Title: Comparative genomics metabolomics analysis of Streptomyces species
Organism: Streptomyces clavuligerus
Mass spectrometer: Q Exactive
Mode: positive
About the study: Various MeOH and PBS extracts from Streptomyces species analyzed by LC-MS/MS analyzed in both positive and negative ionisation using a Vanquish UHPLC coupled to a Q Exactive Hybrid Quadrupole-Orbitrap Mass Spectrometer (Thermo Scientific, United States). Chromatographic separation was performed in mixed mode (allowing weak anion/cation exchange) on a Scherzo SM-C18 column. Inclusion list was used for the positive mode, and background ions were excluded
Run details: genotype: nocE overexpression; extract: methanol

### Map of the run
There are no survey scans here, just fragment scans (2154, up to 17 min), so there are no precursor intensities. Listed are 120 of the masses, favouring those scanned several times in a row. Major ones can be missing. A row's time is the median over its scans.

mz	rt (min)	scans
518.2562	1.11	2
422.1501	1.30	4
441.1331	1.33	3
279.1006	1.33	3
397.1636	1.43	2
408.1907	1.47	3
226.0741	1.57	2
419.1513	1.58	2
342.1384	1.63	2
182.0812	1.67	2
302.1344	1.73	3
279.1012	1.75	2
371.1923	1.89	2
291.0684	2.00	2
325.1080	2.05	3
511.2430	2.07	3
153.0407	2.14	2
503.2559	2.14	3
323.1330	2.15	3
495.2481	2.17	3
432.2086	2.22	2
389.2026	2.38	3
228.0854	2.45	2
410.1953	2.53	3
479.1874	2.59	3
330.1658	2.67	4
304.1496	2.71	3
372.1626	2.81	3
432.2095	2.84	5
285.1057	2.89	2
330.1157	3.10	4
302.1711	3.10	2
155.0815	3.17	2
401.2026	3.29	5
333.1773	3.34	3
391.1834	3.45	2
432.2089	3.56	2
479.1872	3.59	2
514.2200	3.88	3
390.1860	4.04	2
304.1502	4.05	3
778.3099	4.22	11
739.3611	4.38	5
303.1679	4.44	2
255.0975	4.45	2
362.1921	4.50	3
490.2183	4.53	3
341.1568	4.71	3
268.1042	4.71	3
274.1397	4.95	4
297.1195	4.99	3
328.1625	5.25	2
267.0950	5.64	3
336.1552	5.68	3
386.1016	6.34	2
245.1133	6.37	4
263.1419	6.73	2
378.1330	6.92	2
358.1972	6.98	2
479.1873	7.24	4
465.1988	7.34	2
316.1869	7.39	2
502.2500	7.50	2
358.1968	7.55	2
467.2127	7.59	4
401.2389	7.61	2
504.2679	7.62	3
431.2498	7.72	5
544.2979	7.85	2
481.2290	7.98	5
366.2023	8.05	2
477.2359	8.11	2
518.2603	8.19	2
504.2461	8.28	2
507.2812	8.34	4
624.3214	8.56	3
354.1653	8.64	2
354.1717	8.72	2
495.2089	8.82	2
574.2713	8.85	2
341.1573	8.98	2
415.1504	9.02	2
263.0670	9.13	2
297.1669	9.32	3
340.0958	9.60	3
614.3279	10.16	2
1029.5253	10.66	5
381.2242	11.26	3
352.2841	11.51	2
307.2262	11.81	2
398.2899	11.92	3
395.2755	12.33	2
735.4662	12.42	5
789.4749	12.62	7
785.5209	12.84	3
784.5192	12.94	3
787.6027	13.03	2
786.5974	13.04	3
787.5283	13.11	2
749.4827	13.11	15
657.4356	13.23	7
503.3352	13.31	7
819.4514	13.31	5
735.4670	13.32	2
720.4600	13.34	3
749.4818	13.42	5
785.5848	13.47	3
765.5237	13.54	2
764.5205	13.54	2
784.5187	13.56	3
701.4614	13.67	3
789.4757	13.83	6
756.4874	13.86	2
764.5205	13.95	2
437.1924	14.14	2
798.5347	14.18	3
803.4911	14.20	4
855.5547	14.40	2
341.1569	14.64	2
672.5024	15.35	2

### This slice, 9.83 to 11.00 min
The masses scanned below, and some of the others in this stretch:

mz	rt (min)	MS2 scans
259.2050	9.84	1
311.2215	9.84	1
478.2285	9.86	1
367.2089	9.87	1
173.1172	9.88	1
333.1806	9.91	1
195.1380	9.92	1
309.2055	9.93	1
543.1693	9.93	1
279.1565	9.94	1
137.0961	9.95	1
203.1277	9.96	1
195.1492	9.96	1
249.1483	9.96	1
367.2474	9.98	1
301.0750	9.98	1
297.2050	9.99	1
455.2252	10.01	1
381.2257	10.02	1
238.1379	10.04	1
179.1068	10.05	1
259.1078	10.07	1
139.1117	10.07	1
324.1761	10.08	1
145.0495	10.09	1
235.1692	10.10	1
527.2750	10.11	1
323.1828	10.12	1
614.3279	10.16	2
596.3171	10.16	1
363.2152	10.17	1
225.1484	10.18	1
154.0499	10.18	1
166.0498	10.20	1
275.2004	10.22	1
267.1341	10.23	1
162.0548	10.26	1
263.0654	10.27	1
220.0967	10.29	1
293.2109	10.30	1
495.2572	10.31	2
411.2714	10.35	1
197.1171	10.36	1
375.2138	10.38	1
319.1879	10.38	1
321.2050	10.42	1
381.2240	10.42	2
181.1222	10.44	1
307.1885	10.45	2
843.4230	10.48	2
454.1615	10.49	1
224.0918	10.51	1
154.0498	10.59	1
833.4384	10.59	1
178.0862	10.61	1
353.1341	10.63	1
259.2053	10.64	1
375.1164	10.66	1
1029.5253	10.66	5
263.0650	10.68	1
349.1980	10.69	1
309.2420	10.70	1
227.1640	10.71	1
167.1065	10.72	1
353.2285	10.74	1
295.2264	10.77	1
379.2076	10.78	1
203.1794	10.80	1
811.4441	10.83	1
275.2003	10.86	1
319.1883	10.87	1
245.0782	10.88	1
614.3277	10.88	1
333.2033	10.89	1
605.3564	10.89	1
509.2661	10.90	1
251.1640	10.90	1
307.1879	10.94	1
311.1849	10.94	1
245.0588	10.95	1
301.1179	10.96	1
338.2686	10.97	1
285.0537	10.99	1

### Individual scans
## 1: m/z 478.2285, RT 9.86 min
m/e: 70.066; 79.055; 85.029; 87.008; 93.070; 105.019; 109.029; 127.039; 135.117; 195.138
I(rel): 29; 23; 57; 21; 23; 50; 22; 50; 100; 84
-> The ion is C21H36NO11+.
Peak assignments: m/z 79.055 C6H7+; m/z 85.029 C4H5O2+; m/z 87.008 C3H3O3+; m/z 93.070 C7H9+; m/z 105.019 C3H5O4+; m/z 109.029 C6H5O2+; m/z 127.039 C6H7O3+; m/z 135.117 C10H15+; m/z 195.138 C12H19O2+

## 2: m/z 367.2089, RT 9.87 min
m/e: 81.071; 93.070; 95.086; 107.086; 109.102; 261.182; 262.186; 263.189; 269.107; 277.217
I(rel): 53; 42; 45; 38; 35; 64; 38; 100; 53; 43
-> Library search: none. Formula: undetermined. Small ions: 109.102 C8H13+, 107.086 C8H11+, 95.086 C7H11+, 93.070 C7H9+, 81.071 C6H9+.

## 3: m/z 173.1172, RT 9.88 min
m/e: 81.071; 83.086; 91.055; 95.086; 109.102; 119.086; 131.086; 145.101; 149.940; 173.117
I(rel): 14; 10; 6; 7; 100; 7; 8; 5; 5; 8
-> The ion is C9H17O3+.
Peak assignments: m/z 81.071 C6H9+ (C3H8O3 lost); m/z 83.086 C6H11+ (C3H6O3 lost); m/z 91.055 C7H7+; m/z 95.086 C7H11+ (C2H6O3 lost); m/z 109.102 C8H13+ (CH2O2 + H2O lost); m/z 119.086 C9H11+ (3 H2O lost); m/z 173.117 C9H17O3+ precursor

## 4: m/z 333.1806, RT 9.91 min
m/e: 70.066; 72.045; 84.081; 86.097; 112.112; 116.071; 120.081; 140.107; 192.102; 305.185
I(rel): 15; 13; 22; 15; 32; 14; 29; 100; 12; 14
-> Ion C18H25N2O4+, likely [M+H]+ of C18H24N2O4; structure open.
Peak assignments: m/z 70.066 C4H8N+; m/z 72.045 C3H6NO+; m/z 84.081 C5H10N+; m/z 86.097 C5H12N+; m/z 112.112 C7H14N+; m/z 116.071 C5H10NO2+; m/z 120.081 C8H10N+; m/z 140.107 C8H14NO+; m/z 192.102 C11H14NO2+

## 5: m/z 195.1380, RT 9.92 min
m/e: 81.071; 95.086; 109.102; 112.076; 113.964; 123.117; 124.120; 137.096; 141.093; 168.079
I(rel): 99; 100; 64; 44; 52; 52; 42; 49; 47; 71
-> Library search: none. Formula: undetermined. Small ions: 137.096 C9H13O+, 123.117 C9H15+, 109.102 C8H13+, 95.086 C7H11+, 81.071 C6H9+.

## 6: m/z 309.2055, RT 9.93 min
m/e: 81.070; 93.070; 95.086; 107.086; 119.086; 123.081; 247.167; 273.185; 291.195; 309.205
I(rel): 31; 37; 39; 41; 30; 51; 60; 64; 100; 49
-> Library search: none. Formula: undetermined. Mass differences fit H2O to 291.195, 2 H2O to 273.185. Small ions: 123.081 C8H11O+, 119.086 C9H11+, 107.086 C8H11+, 95.086 C7H11+, 93.070 C7H9+, 81.070 C6H9+.

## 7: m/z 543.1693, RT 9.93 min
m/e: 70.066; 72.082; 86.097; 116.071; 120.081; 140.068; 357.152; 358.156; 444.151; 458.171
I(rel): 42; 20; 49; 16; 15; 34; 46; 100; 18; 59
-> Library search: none. Formula: undetermined. Small ions: 120.081 C8H10N+, 116.071 C5H10NO2+, 86.097 C5H12N+, 70.066 C4H8N+.

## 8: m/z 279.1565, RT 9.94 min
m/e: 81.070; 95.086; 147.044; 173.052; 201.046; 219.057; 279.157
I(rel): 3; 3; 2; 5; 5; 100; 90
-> Ion formula probably C14H24NaO4+. A better scan would help confirm this.

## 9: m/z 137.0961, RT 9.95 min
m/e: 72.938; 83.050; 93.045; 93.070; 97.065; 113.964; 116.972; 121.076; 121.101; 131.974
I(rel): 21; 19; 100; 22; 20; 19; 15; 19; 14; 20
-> Ion formula probably C9H13O+. Some main peaks are unassigned, so the spectrum may be mixed.

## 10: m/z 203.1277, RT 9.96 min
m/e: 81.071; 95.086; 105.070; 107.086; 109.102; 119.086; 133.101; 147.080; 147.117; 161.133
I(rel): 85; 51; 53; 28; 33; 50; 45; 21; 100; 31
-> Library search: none. Formula: undetermined. Small ions: 109.102 C8H13+, 95.086 C7H11+, 81.071 C6H9+.

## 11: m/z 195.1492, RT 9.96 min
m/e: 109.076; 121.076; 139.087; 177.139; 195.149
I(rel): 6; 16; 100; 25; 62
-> The ion is C11H19N2O+. Likely class: Diazines.
Peak assignments: m/z 109.076 C6H9N2+ (C5H10O lost); m/z 121.076 C7H9N2+ (C4H10O lost); m/z 139.087 C7H11N2O+ (C4H8 lost); m/z 177.139 C11H17N2+ (H2O lost); m/z 195.149 C11H19N2O+ precursor

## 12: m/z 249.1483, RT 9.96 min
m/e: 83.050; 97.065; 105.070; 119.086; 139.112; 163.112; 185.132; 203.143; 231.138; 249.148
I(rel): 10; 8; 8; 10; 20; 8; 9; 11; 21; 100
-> Ion C15H21O3+, likely [M+H]+ of C15H20O3; structure open.
Peak assignments: m/z 83.050 C5H7O+; m/z 97.065 C6H9O+; m/z 105.070 C8H9+; m/z 119.086 C9H11+; m/z 139.112 C9H15O+; m/z 163.112 C11H15O+ (C4H6O2 lost); m/z 185.132 C14H17+ (CH2O2 + H2O lost); m/z 203.143 C14H19O+ (CH2O2 lost); m/z 231.138 C15H19O2+ (H2O lost); m/z 249.148 C15H21O3+ precursor

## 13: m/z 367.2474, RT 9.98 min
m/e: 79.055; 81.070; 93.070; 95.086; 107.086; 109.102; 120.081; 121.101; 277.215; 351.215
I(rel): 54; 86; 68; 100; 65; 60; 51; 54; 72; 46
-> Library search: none. Formula: undetermined. Small ions: 121.101 C9H13+, 120.081 C8H10N+, 109.102 C8H13+, 107.086 C8H11+, 95.086 C7H11+, 93.070 C7H9+, 81.070 C6H9+, 79.055 C6H7+.

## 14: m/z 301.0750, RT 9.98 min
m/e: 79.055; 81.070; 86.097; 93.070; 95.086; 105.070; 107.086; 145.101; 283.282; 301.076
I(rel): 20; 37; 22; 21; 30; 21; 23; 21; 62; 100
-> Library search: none. Formula: undetermined. Small ions: 145.101 C11H13+, 107.086 C8H11+, 105.070 C8H9+, 95.086 C7H11+, 93.070 C7H9+, 86.097 C5H12N+, 81.070 C6H9+, 79.055 C6H7+.

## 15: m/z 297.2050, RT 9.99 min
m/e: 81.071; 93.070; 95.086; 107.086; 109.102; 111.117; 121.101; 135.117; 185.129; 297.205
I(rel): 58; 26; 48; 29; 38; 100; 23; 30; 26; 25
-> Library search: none. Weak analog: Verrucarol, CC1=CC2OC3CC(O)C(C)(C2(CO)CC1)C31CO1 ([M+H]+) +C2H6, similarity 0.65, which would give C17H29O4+. Formula candidates: C17H29O4+, score 0.76. The first would be C17H28O4 as [M+H]+. If C17H29O4+: peaks explained: 135.117 C10H15+, 121.101 C9H13+, 111.117 C8H15+, 109.102 C8H13+, 107.086 C8H11+, 95.086 C7H11+, 93.070 C7H9+, 81.071 C6H9+.

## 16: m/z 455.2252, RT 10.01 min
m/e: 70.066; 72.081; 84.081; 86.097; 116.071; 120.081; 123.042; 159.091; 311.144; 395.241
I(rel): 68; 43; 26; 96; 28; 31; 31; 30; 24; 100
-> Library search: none. Formula: undetermined. Small ions: 120.081 C8H10N+, 116.071 C5H10NO2+, 86.097 C5H12N+, 84.081 C5H10N+, 72.081 C4H10N+.

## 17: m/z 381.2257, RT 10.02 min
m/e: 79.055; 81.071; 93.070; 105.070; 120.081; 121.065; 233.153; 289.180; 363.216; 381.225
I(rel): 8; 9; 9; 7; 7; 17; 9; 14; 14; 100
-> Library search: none. Formula: undetermined. Mass differences fit H2O to 363.216. Small ions: 121.065 C8H9O+, 120.081 C8H10N+, 105.070 C8H9+, 93.070 C7H9+, 81.071 C6H9+, 79.055 C6H7+.

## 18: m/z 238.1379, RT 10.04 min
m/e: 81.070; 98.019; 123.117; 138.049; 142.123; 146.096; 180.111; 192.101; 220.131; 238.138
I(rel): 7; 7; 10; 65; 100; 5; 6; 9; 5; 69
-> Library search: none. Formula: undetermined. Small ions: 123.117 C9H15+, 81.070 C6H9+.

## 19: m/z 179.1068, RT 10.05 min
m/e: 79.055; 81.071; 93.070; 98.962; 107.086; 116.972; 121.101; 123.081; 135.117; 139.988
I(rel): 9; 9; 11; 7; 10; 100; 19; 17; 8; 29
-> The ion is C11H15O2+. Some main peaks are unassigned, so the spectrum may be mixed.

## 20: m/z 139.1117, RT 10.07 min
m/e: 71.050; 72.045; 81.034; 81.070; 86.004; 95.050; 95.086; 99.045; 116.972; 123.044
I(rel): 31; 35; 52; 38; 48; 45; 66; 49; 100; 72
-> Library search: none. Formula: undetermined. Mass differences fit C5H8 to 71.050. Small ions: 95.086 C7H11+, 95.050 C6H7O+, 81.070 C6H9+, 81.034 C5H5O+.

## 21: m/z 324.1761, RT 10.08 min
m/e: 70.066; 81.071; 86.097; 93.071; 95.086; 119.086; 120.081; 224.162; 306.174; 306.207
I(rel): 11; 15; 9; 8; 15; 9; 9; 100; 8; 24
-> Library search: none. Formula: undetermined. Small ions: 120.081 C8H10N+, 119.086 C9H11+, 95.086 C7H11+, 93.071 C7H9+, 86.097 C5H12N+, 81.071 C6H9+, 70.066 C4H8N+.

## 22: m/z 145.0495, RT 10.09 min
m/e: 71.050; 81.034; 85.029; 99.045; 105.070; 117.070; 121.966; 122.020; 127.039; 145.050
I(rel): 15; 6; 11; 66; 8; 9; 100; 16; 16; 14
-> The ion is C6H9O4+.

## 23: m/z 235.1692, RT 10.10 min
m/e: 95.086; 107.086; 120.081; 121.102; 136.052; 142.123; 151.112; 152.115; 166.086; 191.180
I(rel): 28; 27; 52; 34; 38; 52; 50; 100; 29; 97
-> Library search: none. Formula: undetermined. Mass differences fit CO2 to 191.180. Small ions: 151.112 C10H15O+, 121.102 C9H13+, 107.086 C8H11+, 95.086 C7H11+.

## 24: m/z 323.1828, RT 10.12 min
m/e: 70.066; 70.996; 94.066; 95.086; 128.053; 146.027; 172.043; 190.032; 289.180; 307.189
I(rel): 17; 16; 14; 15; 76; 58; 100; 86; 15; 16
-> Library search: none. Formula: undetermined. Small ions: 95.086 C7H11+, 94.066 C6H8N+, 70.066 C4H8N+.

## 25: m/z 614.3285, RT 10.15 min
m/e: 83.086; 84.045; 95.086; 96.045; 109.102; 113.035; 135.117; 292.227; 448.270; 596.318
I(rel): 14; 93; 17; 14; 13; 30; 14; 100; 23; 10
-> Ion formula probably C29H48N3O11+.
Peak assignments: m/z 83.086 C6H11+; m/z 84.045 C4H6NO+; m/z 95.086 C7H11+; m/z 96.045 C5H6NO+; m/z 109.102 C8H13+; m/z 113.035 C4H5N2O2+; m/z 135.117 C10H15+; m/z 292.227 C18H30NO2+; m/z 448.270 C25H38NO6+; m/z 596.318 C29H46N3O10+ (H2O lost)

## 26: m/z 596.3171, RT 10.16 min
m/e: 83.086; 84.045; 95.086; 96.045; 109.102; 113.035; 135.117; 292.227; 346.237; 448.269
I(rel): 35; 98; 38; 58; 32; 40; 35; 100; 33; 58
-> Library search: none. Formula candidates: C29H46N3O10+, score 0.43. Small ions: 135.117 C10H15+, 113.035 C4H5N2O2+, 109.102 C8H13+, 96.045 C5H6NO+, 95.086 C7H11+, 84.045 C4H6NO+, 83.086 C6H11+.

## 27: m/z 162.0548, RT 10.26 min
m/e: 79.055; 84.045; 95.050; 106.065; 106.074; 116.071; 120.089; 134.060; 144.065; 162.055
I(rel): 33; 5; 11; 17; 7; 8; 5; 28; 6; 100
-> The ion is C9H8NO2+.
Peak assignments: m/z 79.055 C6H7+ (C3HNO2 lost); m/z 95.050 C6H7O+ (C3HNO lost); m/z 106.065 C7H8N+ (C2O2 lost); m/z 134.060 C8H8NO+ (CO lost); m/z 162.055 C9H8NO2+ precursor

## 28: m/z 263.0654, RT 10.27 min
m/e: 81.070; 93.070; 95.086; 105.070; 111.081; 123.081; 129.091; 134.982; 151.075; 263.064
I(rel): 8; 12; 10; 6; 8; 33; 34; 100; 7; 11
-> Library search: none. Formula candidates: C8H17NaO6P+, score 0.38. Small ions: 111.081 C7H11O+, 105.070 C8H9+, 93.070 C7H9+, 81.070 C6H9+.

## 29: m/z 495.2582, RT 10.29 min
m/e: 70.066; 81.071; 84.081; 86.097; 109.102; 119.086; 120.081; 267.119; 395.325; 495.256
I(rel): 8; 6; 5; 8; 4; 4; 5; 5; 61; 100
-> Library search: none. Formula: undetermined. Small ions: 120.081 C8H10N+, 119.086 C9H11+, 109.102 C8H13+, 86.097 C5H12N+, 84.081 C5H10N+, 81.071 C6H9+, 70.066 C4H8N+.

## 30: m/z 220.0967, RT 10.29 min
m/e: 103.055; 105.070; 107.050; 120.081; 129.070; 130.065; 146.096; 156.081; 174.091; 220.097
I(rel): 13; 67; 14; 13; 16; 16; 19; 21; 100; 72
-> The ion is C12H14NO3+. Likely class: Carboxylic acids and derivatives.
Peak assignments: m/z 103.055 C8H7+; m/z 105.070 C8H9+; m/z 107.050 C7H7O+; m/z 120.081 C8H10N+; m/z 129.070 C10H9+ (C2H5NO3 lost); m/z 130.065 C9H8N+ (C3H6O3 lost); m/z 146.096 C10H12N+ (C2H2O3 lost); m/z 156.081 C11H10N+ (CH2O2 + H2O lost); m/z 174.091 C11H12NO+ (CH2O2 lost); m/z 220.097 C12H14NO3+ precursor

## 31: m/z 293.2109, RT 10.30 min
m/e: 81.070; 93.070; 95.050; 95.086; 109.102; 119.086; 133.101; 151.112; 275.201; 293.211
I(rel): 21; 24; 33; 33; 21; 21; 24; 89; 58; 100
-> The ion is C18H29O3+.
Peak assignments: m/z 81.070 C6H9+; m/z 93.070 C7H9+; m/z 95.050 C6H7O+; m/z 95.086 C7H11+; m/z 109.102 C8H13+; m/z 119.086 C9H11+; m/z 133.101 C10H13+; m/z 151.112 C10H15O+; m/z 275.201 C18H27O2+ (H2O lost); m/z 293.211 C18H29O3+ precursor

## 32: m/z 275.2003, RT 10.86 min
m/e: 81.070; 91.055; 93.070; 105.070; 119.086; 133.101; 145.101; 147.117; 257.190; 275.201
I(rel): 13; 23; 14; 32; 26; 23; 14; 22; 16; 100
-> C18H28O3, seen as [M+H-H2O]+. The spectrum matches FA 18:4+1O, CCC=CCC1C(=O)C=CC1CCCCCCCC(=O)O (MSI level 2). The spectrum does not separate it from FA 18:4;O.
Peak assignments: m/z 81.070 C6H9+; m/z 91.055 C7H7+; m/z 93.070 C7H9+; m/z 105.070 C8H9+; m/z 119.086 C9H11+; m/z 133.101 C10H13+; m/z 145.101 C11H13+; m/z 147.117 C11H15+; m/z 257.190 C18H25O+ (H2O lost); m/z 275.201 C18H27O2+ precursor

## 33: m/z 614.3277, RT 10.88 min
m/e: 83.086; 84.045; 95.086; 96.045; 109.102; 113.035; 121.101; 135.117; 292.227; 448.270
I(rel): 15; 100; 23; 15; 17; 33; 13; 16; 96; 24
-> Ion formula probably C29H48N3O11+.
Peak assignments: m/z 83.086 C6H11+; m/z 84.045 C4H6NO+; m/z 95.086 C7H11+; m/z 96.045 C5H6NO+; m/z 109.102 C8H13+; m/z 113.035 C4H5N2O2+; m/z 121.101 C9H13+; m/z 135.117 C10H15+; m/z 292.227 C18H30NO2+; m/z 448.270 C25H38NO6+

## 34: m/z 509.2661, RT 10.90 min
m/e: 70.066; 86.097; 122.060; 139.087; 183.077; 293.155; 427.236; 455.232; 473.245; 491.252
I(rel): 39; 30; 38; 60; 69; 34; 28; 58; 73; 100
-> Ion C29H37N2O6+, likely [M+H]+ of C29H36N2O6; structure open. Likely class: Prenol lipids.
Peak assignments: m/z 70.066 C4H8N+; m/z 86.097 C5H12N+; m/z 122.060 C7H8NO+; m/z 139.087 C7H11N2O+; m/z 183.077 C8H11N2O3+; m/z 293.155 C20H21O2+; m/z 427.236 C25H33NO5+•; m/z 455.232 C26H33NO6+•; m/z 473.245 C29H33N2O4+ (2 H2O lost)

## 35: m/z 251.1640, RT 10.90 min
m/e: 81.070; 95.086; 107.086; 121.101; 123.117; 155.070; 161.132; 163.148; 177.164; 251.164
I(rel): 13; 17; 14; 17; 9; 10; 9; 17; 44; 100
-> Ion C15H23O3+, likely [M+H]+ of C15H22O3; structure open.
Peak assignments: m/z 81.070 C6H9+; m/z 95.086 C7H11+; m/z 107.086 C8H11+; m/z 121.101 C9H13+; m/z 123.117 C9H15+; m/z 155.070 C8H11O3+ (C7H12 lost); m/z 161.132 C12H17+ (C3H6O3 lost); m/z 163.148 C12H19+ (C3H4O3 lost); m/z 177.164 C13H21+ (C2H2O3 lost); m/z 251.164 C15H23O3+ precursor

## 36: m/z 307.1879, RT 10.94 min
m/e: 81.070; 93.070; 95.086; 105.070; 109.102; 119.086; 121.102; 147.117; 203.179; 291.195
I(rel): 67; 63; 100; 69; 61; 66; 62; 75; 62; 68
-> The ion is C16H28NaO4+. Another ion of the same compound would help confirm this.
Peak assignments: m/z 81.070 C6H9+; m/z 93.070 C7H9+; m/z 95.086 C7H11+; m/z 105.070 C8H9+; m/z 109.102 C8H13+; m/z 119.086 C9H11+; m/z 121.102 C9H13+; m/z 147.117 C11H15+; m/z 203.179 C15H23+

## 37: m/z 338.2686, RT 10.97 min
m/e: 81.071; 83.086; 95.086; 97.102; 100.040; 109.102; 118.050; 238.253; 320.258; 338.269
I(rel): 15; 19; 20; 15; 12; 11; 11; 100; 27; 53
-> The ion is C20H36NO3+.
Peak assignments: m/z 81.071 C6H9+; m/z 83.086 C6H11+; m/z 95.086 C7H11+; m/z 97.102 C7H13+; m/z 100.040 C4H6NO2+; m/z 109.102 C8H13+; m/z 118.050 C4H8NO3+; m/z 238.253 C16H32N+; m/z 320.258 C20H34NO2+ (H2O lost); m/z 338.269 C20H36NO3+ precursor

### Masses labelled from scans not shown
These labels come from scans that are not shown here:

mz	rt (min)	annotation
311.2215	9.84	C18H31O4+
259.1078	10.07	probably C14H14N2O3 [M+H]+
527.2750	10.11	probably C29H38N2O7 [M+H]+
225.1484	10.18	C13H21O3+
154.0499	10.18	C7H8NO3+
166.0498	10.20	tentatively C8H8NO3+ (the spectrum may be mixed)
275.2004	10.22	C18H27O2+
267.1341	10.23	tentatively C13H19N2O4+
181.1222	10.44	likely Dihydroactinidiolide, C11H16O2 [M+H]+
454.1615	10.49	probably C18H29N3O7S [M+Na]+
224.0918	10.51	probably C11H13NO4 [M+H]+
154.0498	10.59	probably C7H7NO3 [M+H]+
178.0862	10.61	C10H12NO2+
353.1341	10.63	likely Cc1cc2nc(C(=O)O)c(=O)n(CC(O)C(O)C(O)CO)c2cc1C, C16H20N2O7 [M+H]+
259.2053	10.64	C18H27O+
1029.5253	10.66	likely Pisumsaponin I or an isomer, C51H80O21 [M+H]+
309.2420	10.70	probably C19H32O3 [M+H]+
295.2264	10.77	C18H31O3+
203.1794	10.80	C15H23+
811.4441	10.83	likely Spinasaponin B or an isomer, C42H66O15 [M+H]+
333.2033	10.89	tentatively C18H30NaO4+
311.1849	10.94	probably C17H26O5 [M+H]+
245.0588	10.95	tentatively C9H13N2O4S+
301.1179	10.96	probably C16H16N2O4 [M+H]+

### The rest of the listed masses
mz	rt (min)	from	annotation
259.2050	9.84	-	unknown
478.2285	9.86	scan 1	C21H36NO11+
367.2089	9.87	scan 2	unknown
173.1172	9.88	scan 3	C9H17O3+
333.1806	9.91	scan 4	probably C18H24N2O4 [M+H]+
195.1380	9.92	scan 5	unknown
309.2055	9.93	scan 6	unknown
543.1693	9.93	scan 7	unknown
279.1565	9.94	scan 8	tentatively C14H24NaO4+
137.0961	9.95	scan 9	tentatively C9H13O+ (the spectrum may be mixed)
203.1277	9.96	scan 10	unknown
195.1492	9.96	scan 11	C11H19N2O+
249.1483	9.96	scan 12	probably C15H20O3 [M+H]+
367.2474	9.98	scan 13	unknown
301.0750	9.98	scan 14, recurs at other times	unknown (perhaps background, or a peak's tail)
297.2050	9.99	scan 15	unknown
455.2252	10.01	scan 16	unknown
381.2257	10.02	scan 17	unknown
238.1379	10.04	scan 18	unknown
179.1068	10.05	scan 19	probably C11H15O2+ (the spectrum may be mixed)
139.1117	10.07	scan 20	unknown
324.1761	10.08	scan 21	unknown
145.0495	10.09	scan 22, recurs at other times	probably C6H9O4+ (perhaps background, or a peak's tail)
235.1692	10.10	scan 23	unknown
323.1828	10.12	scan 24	unknown
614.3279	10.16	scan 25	tentatively C29H48N3O11+
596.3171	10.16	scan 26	unknown
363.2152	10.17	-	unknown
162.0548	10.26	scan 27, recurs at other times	C9H8NO2+ (perhaps background, or a peak's tail)
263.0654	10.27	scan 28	unknown
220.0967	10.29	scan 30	C12H14NO3+
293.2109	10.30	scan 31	C18H29O3+
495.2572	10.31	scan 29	unknown
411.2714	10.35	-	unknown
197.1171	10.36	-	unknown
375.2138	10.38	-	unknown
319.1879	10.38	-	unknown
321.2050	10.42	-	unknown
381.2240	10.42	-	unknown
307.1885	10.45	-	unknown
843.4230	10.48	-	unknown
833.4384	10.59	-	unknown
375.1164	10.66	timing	probably [M+Na]+ of the molecule that gives 353.1341 (C16H20N2O7)
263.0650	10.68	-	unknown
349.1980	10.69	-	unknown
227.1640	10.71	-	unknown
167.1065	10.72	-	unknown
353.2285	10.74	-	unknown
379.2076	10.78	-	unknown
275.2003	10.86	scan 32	putatively FA 18:4+1O or an isomer, C18H28O3 [M+H-H2O]+
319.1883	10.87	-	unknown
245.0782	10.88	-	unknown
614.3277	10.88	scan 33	tentatively C29H48N3O11+
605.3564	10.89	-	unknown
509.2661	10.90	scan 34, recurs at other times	probably C29H36N2O6 [M+H]+ (perhaps background, or a peak's tail)
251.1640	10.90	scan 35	probably C15H22O3 [M+H]+
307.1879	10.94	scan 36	probably C16H28NaO4+
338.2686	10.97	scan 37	C20H36NO3+
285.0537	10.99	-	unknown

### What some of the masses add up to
- At 10.63 min, 2 masses probably come from one molecule, likely Cc1cc2nc(C(=O)O)c(=O)n(CC(O)C(O)C(O)CO)c2cc1C (C16H20N2O7): 353.1341 [M+H]+ and 375.1164 [M+Na]+.